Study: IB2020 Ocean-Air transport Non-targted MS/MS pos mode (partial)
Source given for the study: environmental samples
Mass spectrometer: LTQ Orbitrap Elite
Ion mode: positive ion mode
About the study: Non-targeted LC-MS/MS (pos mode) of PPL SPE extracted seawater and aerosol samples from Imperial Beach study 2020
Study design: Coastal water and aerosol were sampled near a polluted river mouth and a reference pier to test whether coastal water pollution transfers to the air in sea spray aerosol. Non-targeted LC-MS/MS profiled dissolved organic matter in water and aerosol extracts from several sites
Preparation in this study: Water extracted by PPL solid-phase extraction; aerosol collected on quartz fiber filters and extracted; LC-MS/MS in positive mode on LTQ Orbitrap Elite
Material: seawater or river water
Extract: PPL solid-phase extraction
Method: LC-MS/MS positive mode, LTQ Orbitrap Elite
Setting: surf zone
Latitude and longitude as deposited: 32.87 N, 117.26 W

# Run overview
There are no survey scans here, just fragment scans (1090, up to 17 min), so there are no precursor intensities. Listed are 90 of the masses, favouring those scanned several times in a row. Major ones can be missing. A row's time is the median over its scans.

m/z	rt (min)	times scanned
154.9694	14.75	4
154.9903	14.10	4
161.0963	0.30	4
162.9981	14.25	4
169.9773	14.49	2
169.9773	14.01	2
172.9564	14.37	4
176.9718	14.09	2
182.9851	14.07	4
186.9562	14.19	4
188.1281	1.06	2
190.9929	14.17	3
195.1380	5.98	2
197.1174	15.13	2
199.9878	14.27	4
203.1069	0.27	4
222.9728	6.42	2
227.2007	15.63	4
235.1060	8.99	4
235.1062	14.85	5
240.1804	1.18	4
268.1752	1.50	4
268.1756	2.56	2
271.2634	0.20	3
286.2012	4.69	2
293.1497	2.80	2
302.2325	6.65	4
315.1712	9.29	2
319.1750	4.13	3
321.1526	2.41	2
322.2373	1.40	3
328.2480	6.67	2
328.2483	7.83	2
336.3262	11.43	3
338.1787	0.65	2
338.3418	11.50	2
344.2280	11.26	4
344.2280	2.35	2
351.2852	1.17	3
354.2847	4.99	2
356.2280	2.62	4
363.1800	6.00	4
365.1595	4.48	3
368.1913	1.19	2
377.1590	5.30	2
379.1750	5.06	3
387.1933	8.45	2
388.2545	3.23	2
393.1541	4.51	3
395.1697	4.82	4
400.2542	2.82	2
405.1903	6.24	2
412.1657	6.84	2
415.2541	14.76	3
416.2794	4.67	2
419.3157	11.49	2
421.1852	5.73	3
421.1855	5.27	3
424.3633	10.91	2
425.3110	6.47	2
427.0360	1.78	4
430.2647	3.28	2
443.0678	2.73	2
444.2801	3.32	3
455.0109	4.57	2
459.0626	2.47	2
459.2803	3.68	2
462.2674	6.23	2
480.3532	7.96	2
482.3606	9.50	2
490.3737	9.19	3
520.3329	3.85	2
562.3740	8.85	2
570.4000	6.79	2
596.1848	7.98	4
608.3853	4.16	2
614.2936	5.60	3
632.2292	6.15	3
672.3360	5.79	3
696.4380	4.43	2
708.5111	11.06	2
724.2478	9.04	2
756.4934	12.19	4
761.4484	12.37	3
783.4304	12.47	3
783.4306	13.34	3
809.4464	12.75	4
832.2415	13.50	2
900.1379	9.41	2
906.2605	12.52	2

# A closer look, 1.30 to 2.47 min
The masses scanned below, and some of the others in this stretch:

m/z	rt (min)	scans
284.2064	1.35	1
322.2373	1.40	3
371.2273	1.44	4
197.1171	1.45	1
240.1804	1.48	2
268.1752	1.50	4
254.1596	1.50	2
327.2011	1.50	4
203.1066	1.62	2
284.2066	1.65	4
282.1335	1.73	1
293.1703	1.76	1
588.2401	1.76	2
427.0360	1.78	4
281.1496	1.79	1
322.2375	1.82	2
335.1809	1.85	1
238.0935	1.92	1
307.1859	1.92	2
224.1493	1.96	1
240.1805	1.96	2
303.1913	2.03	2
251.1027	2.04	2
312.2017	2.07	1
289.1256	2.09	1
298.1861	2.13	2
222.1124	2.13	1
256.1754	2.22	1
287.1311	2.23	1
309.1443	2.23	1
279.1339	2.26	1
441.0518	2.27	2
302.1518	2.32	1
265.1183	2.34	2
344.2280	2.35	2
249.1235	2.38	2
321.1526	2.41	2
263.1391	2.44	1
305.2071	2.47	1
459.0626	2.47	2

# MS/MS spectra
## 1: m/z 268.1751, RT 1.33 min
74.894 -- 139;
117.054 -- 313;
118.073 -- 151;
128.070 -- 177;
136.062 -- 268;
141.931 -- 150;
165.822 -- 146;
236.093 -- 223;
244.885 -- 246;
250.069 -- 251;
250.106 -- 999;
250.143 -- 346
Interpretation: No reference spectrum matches. No confident formula. Low-mass fragments fit 136.062 C5H6N5+.

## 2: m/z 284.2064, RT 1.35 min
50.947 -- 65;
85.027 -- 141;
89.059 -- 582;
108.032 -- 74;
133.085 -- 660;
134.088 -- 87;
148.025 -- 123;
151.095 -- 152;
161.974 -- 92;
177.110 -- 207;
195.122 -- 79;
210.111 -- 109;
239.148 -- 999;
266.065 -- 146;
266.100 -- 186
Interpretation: Tentatively 3,6,9,12,15-Pentaoxaheptadecan-1-ol, CCOCCOCCOCCOCCOCCO (C12H26O6, [M+NH4]+). Confidence 0.52. Likely class: Organooxygen compounds.
Peak assignments: 85.027 = C4H5O2+; 89.059 = C4H9O2+; 133.085 = C6H13O3+; 151.095 = C6H15O4+ loss of C6H15NO2; 195.122 = C8H19O5+ loss of C4H11NO; 239.148 = C10H23O6+ loss of C2H7N
Possible structures for C12H26O6 [M+NH4]+ (probability): 3,6,9,12,15-Pentaoxaheptadecan-1-ol, CCOCCOCCOCCOCCOCCO: 0.52; something else: 0.48

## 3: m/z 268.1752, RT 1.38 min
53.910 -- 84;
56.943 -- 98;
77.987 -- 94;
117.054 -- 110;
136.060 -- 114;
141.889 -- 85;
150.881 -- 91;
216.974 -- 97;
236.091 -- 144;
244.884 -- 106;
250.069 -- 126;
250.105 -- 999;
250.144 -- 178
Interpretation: Best ion formula, uncertain: C11H26NO6+. This spectrum alone may not be enough to confirm it.

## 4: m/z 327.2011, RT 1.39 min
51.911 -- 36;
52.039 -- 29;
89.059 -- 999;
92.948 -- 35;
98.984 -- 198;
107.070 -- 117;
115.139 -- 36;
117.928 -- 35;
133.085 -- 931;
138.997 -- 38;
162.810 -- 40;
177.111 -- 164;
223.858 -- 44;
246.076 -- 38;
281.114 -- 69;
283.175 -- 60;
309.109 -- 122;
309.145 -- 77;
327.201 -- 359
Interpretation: [M+H]+ of C14H30O8; probably heptaethylene glycol, OCCOCCOCCOCCOCCOCCOCCO or a near isomer. Confidence 0.78.
Peak assignments: 89.059 = C4H9O2+; 107.070 = C4H11O3+; 133.085 = C6H13O3+ loss of C8H18O5; 177.111 = C8H17O4+ loss of C6H14O4; 283.175 = C12H27O7+ loss of C2H4O; 327.201 = C14H31O8+ (precursor)
Possible structures for C14H30O8 [M+H]+ (probability): heptaethylene glycol, OCCOCCOCCOCCOCCOCCOCCO: 0.42; something else: 0.58

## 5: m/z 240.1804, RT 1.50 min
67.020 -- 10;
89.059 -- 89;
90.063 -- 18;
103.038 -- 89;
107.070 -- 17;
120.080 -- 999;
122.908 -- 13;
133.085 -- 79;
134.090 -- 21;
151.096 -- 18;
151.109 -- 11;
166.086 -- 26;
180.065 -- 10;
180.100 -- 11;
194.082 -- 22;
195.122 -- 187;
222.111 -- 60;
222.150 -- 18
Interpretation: Composition C10H26NO5+; not identified further. Confidence 0.97. Likely class: Organooxygen compounds. A better scan would help confirm this.
Peak assignments: 89.059 = C4H9O2+; 103.038 = C4H7O3+; 195.122 = C8H19O5+ loss of C2H7N

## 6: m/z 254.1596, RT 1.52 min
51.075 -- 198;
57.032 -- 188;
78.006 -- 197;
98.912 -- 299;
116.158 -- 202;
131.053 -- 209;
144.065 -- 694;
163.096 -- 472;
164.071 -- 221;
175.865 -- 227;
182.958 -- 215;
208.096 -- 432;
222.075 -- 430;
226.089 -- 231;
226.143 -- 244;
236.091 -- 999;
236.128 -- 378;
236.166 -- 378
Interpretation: Composition C10H24NO6+; not identified further. A better scan would help confirm this.

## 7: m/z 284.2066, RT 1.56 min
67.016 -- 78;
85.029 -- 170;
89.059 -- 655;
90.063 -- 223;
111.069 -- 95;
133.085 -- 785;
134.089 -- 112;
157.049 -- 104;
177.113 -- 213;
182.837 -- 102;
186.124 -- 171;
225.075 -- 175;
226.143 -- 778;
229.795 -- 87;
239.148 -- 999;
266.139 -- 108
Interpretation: C12H30NO6+; most likely C12H26O6 as [M+NH4]+. No structure assigned. Confidence 0.83.
Peak assignments: 85.029 = C4H5O2+; 89.059 = C4H9O2+; 133.085 = C6H13O3+; 239.148 = C10H23O6+ loss of C2H7N

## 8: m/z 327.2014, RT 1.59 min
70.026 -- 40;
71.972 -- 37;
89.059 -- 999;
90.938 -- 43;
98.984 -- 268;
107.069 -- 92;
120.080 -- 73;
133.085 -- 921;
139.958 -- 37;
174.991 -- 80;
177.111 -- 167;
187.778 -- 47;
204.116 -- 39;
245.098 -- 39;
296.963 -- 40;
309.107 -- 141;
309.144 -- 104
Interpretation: [M+H]+ of C14H30O8, probably heptaethylene glycol, OCCOCCOCCOCCOCCOCCOCCO. A better scan would help confirm this. Confidence 0.81.
Peak assignments: 89.059 = C4H9O2+ (*CCOCCO); 107.069 = C4H11O3+ (*OCCOCCO); 133.085 = C6H13O3+ (*CCOCCOCCO); 177.111 = C8H17O4+ (*CCOCCOCCOCCO)
Possible structures for C14H30O8 [M+H]+ (probability): heptaethylene glycol, OCCOCCOCCOCCOCCOCCOCCO: 0.81; something else: 0.19

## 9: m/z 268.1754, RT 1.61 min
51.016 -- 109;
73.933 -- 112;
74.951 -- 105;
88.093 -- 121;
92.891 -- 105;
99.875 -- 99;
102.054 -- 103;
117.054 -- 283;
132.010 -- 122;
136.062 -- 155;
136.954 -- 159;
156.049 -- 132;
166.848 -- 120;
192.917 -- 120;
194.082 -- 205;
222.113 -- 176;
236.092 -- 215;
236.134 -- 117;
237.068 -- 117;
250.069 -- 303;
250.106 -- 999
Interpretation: Best ion formula, uncertain: C11H26NO6+. This spectrum alone may not be enough to confirm it.

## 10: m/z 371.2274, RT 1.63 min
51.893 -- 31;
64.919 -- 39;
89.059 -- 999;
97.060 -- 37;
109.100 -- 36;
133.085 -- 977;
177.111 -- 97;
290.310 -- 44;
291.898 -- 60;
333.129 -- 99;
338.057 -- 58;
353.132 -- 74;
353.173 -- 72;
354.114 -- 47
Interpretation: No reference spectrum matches. Ranked ion formulas (unconfirmed): C16H35O9+ 0.68. If right, neutral C16H34O9, [M+H]+. Under C16H35O9+: fragment formulas: 177.111 C8H17O4+, 133.085 C6H13O3+, 89.059 C4H9O2+.

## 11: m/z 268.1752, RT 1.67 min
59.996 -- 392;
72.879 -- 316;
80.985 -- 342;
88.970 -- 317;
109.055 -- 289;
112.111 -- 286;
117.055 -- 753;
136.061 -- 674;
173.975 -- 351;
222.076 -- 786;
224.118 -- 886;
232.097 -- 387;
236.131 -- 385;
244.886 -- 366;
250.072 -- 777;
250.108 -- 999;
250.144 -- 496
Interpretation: Best ion formula, uncertain: C11H26NO6+. This spectrum alone may not be enough to confirm it.

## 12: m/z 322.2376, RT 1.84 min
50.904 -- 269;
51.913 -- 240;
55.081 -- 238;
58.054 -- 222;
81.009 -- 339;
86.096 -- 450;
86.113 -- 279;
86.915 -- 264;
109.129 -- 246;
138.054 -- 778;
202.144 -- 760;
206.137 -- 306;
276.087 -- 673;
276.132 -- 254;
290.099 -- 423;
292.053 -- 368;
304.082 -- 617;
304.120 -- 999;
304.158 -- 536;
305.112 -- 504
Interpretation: Best ion formula, uncertain: C19H32NO3+.

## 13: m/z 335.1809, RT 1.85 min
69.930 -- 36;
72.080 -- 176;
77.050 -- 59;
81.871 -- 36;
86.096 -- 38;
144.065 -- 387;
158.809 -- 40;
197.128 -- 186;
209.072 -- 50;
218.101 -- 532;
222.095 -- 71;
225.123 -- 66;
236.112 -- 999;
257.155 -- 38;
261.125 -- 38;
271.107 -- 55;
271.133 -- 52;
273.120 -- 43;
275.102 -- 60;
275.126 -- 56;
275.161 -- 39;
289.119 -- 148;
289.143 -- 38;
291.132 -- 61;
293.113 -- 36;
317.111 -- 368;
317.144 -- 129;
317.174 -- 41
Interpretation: C14H27N2O7+; most likely C14H26N2O7 as [M+H]+. No structure assigned. Confidence 0.88. Likely class: Carboxylic acids and derivatives. A better scan would help confirm this.
Peak assignments: 72.080 = C4H10N+; 144.065 = C6H10NO3+ loss of C8H17NO4; 197.128 = C10H17N2O2+ loss of C4H10O5; 218.101 = C9H16NO5+ loss of C5H11NO2; 225.123 = C11H17N2O3+; 236.112 = C9H18NO6+ loss of C5H9NO

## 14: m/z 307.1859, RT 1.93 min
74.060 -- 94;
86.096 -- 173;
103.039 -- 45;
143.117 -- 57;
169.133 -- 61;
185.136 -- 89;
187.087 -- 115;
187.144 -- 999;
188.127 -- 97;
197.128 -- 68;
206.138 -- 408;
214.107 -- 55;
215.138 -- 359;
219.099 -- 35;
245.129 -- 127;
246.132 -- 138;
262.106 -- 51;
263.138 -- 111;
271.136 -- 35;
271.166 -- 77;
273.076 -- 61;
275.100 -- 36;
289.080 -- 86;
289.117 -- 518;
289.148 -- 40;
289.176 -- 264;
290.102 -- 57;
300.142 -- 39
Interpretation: C13H27N2O6+; most likely C13H26N2O6 as [M+H]+. No structure assigned. Confidence 0.96. Likely class: Carboxylic acids and derivatives.
Peak assignments: 74.060 = C3H8NO+; 86.096 = C5H12N+; 103.039 = C4H7O3+; 143.117 = C7H15N2O+ loss of C6H12O5; 169.133 = C9H17N2O+ loss of C4H10O5; 187.144 = C9H19N2O2+ loss of C4H8O4; 188.127 = C9H18NO3+ loss of C4H9NO3; 197.128 = C10H17N2O2+; 206.138 = C9H20NO4+ loss of C4H7NO2; 214.107 = C10H16NO4+; 215.138 = C10H19N2O3+ loss of C3H8O3; 246.132 = C11H20NO5+ loss of C2H7NO

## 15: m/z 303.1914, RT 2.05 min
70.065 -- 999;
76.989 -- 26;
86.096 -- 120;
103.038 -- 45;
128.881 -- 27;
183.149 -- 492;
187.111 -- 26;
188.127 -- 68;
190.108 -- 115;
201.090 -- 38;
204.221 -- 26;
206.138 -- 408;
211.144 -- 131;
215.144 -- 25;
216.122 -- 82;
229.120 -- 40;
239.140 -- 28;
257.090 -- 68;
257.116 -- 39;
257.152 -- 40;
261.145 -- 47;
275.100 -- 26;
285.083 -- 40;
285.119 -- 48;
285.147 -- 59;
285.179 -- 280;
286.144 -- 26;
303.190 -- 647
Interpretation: C14H27N2O5+; most likely C14H26N2O5 as [M+H]+. No structure assigned. Confidence 0.97.
Peak assignments: 70.065 = C4H8N+; 86.096 = C5H12N+; 103.038 = C4H7O3+; 183.149 = C10H19N2O+ loss of C4H8O4; 188.127 = C9H18NO3+ loss of C5H9NO2; 190.108 = C8H16NO4+ loss of C6H11NO; 206.138 = C9H20NO4+ loss of C5H7NO; 211.144 = C11H19N2O2+ loss of C3H8O3; 216.122 = C10H18NO4+ loss of C4H9NO; 285.179 = C14H25N2O4+ loss of H2O; 303.190 = C14H27N2O5+ (precursor)
Possible structures for C14H26N2O5 [M+H]+ (probability): CCC(C)C(NC(=O)C1CCCN1)C(=O)OCC(O)CO (in silico): 0.16; something else: 0.84

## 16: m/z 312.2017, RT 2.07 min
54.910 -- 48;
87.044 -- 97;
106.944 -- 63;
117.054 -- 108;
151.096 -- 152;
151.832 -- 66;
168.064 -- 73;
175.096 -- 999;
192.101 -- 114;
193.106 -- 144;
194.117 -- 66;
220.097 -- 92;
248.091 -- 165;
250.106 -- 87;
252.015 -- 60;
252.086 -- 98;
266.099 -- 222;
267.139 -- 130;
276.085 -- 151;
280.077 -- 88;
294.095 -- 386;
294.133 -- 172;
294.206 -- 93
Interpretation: Best ion formula, uncertain: C13H30NO7+.

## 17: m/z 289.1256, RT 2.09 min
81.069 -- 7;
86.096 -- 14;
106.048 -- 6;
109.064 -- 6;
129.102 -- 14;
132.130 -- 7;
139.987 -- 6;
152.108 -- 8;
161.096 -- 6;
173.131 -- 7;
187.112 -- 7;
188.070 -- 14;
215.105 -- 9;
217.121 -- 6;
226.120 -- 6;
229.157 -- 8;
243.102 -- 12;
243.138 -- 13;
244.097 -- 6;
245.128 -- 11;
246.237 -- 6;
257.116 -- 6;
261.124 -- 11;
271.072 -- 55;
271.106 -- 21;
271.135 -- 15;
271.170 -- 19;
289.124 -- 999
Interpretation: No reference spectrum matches. No confident formula. Low-mass fragments fit 173.131 C13H17+, 129.102 C6H13N2O+, 109.064 C7H9O+, 86.096 C5H12N+, 81.069 C6H9+.

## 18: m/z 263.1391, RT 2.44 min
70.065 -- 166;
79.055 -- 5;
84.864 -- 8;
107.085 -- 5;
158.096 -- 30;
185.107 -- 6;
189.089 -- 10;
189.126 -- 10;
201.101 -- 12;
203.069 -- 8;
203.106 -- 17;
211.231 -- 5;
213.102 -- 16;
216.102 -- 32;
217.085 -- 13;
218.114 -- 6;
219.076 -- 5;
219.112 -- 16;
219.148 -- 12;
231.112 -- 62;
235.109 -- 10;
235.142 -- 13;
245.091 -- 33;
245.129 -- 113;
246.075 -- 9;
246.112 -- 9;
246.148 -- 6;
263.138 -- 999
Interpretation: Composition C14H19N2O3+; not identified further. Confidence 0.99.
Peak assignments: 70.065 = C4H8N+ loss of C10H11NO3; 158.096 = C11H12N+ loss of C3H7NO3; 189.089 = C12H13O2+ loss of C2H6N2O; 189.126 = C13H17O+ loss of CH2N2O2; 201.101 = C12H13N2O+ loss of C2H6O2; 203.069 = C12H11O3+ loss of C2H8N2; 203.106 = C13H15O2+ loss of CH4N2O; 213.102 = C13H13N2O+; 216.102 = C13H14NO2+ loss of CH5NO; 217.085 = C13H13O3+ loss of CH6N2; 219.112 = C12H15N2O2+ loss of C2H4O; 219.148 = C13H19N2O+ loss of CO2; 231.112 = C13H15N2O2+ loss of CH4O; 246.112 = C14H16NO3+ loss of NH3; 263.138 = C14H19N2O3+ (precursor)

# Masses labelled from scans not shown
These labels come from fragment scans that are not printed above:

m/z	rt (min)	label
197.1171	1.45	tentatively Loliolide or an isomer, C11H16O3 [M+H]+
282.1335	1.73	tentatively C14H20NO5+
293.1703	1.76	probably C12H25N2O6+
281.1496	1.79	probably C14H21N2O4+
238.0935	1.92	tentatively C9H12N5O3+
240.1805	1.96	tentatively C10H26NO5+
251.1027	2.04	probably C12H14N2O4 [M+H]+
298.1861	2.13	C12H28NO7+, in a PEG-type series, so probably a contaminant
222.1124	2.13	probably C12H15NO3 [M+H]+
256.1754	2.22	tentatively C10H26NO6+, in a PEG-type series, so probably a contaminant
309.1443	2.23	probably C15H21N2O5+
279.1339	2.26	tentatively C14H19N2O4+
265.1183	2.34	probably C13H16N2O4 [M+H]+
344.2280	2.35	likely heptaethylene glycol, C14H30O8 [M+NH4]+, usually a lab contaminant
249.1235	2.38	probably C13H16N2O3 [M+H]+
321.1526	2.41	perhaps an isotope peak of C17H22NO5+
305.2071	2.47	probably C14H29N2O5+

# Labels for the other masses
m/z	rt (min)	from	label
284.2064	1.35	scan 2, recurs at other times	tentatively 3,6,9,12,15-Pentaoxaheptadecan-1-ol, C12H26O6 [M+NH4]+, usually a lab contaminant (perhaps background, or a peak's tail)
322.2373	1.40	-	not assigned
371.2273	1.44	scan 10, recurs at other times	not assigned (perhaps background, or a peak's tail)
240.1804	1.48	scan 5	probably C10H26NO5+
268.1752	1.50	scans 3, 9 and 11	tentatively C11H26NO6+
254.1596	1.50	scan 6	probably C10H24NO6+
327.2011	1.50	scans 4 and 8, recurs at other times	likely heptaethylene glycol or an isomer, C14H30O8 [M+H]+, usually a lab contaminant (perhaps background, or a peak's tail)
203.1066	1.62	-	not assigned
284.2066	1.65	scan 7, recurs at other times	probably C12H26O6 [M+NH4]+ (perhaps background, or a peak's tail)
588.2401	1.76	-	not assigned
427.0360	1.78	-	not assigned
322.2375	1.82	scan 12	tentatively C19H32NO3+
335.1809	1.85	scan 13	probably C14H26N2O7 [M+H]+
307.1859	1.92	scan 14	probably C13H26N2O6 [M+H]+
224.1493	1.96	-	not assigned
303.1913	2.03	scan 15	probably C14H26N2O5 [M+H]+
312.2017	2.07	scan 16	tentatively C13H30NO7+, in a PEG-type series, so probably a contaminant
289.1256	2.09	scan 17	not assigned
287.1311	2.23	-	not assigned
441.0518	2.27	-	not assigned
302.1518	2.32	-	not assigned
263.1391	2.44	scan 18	C14H19N2O3+
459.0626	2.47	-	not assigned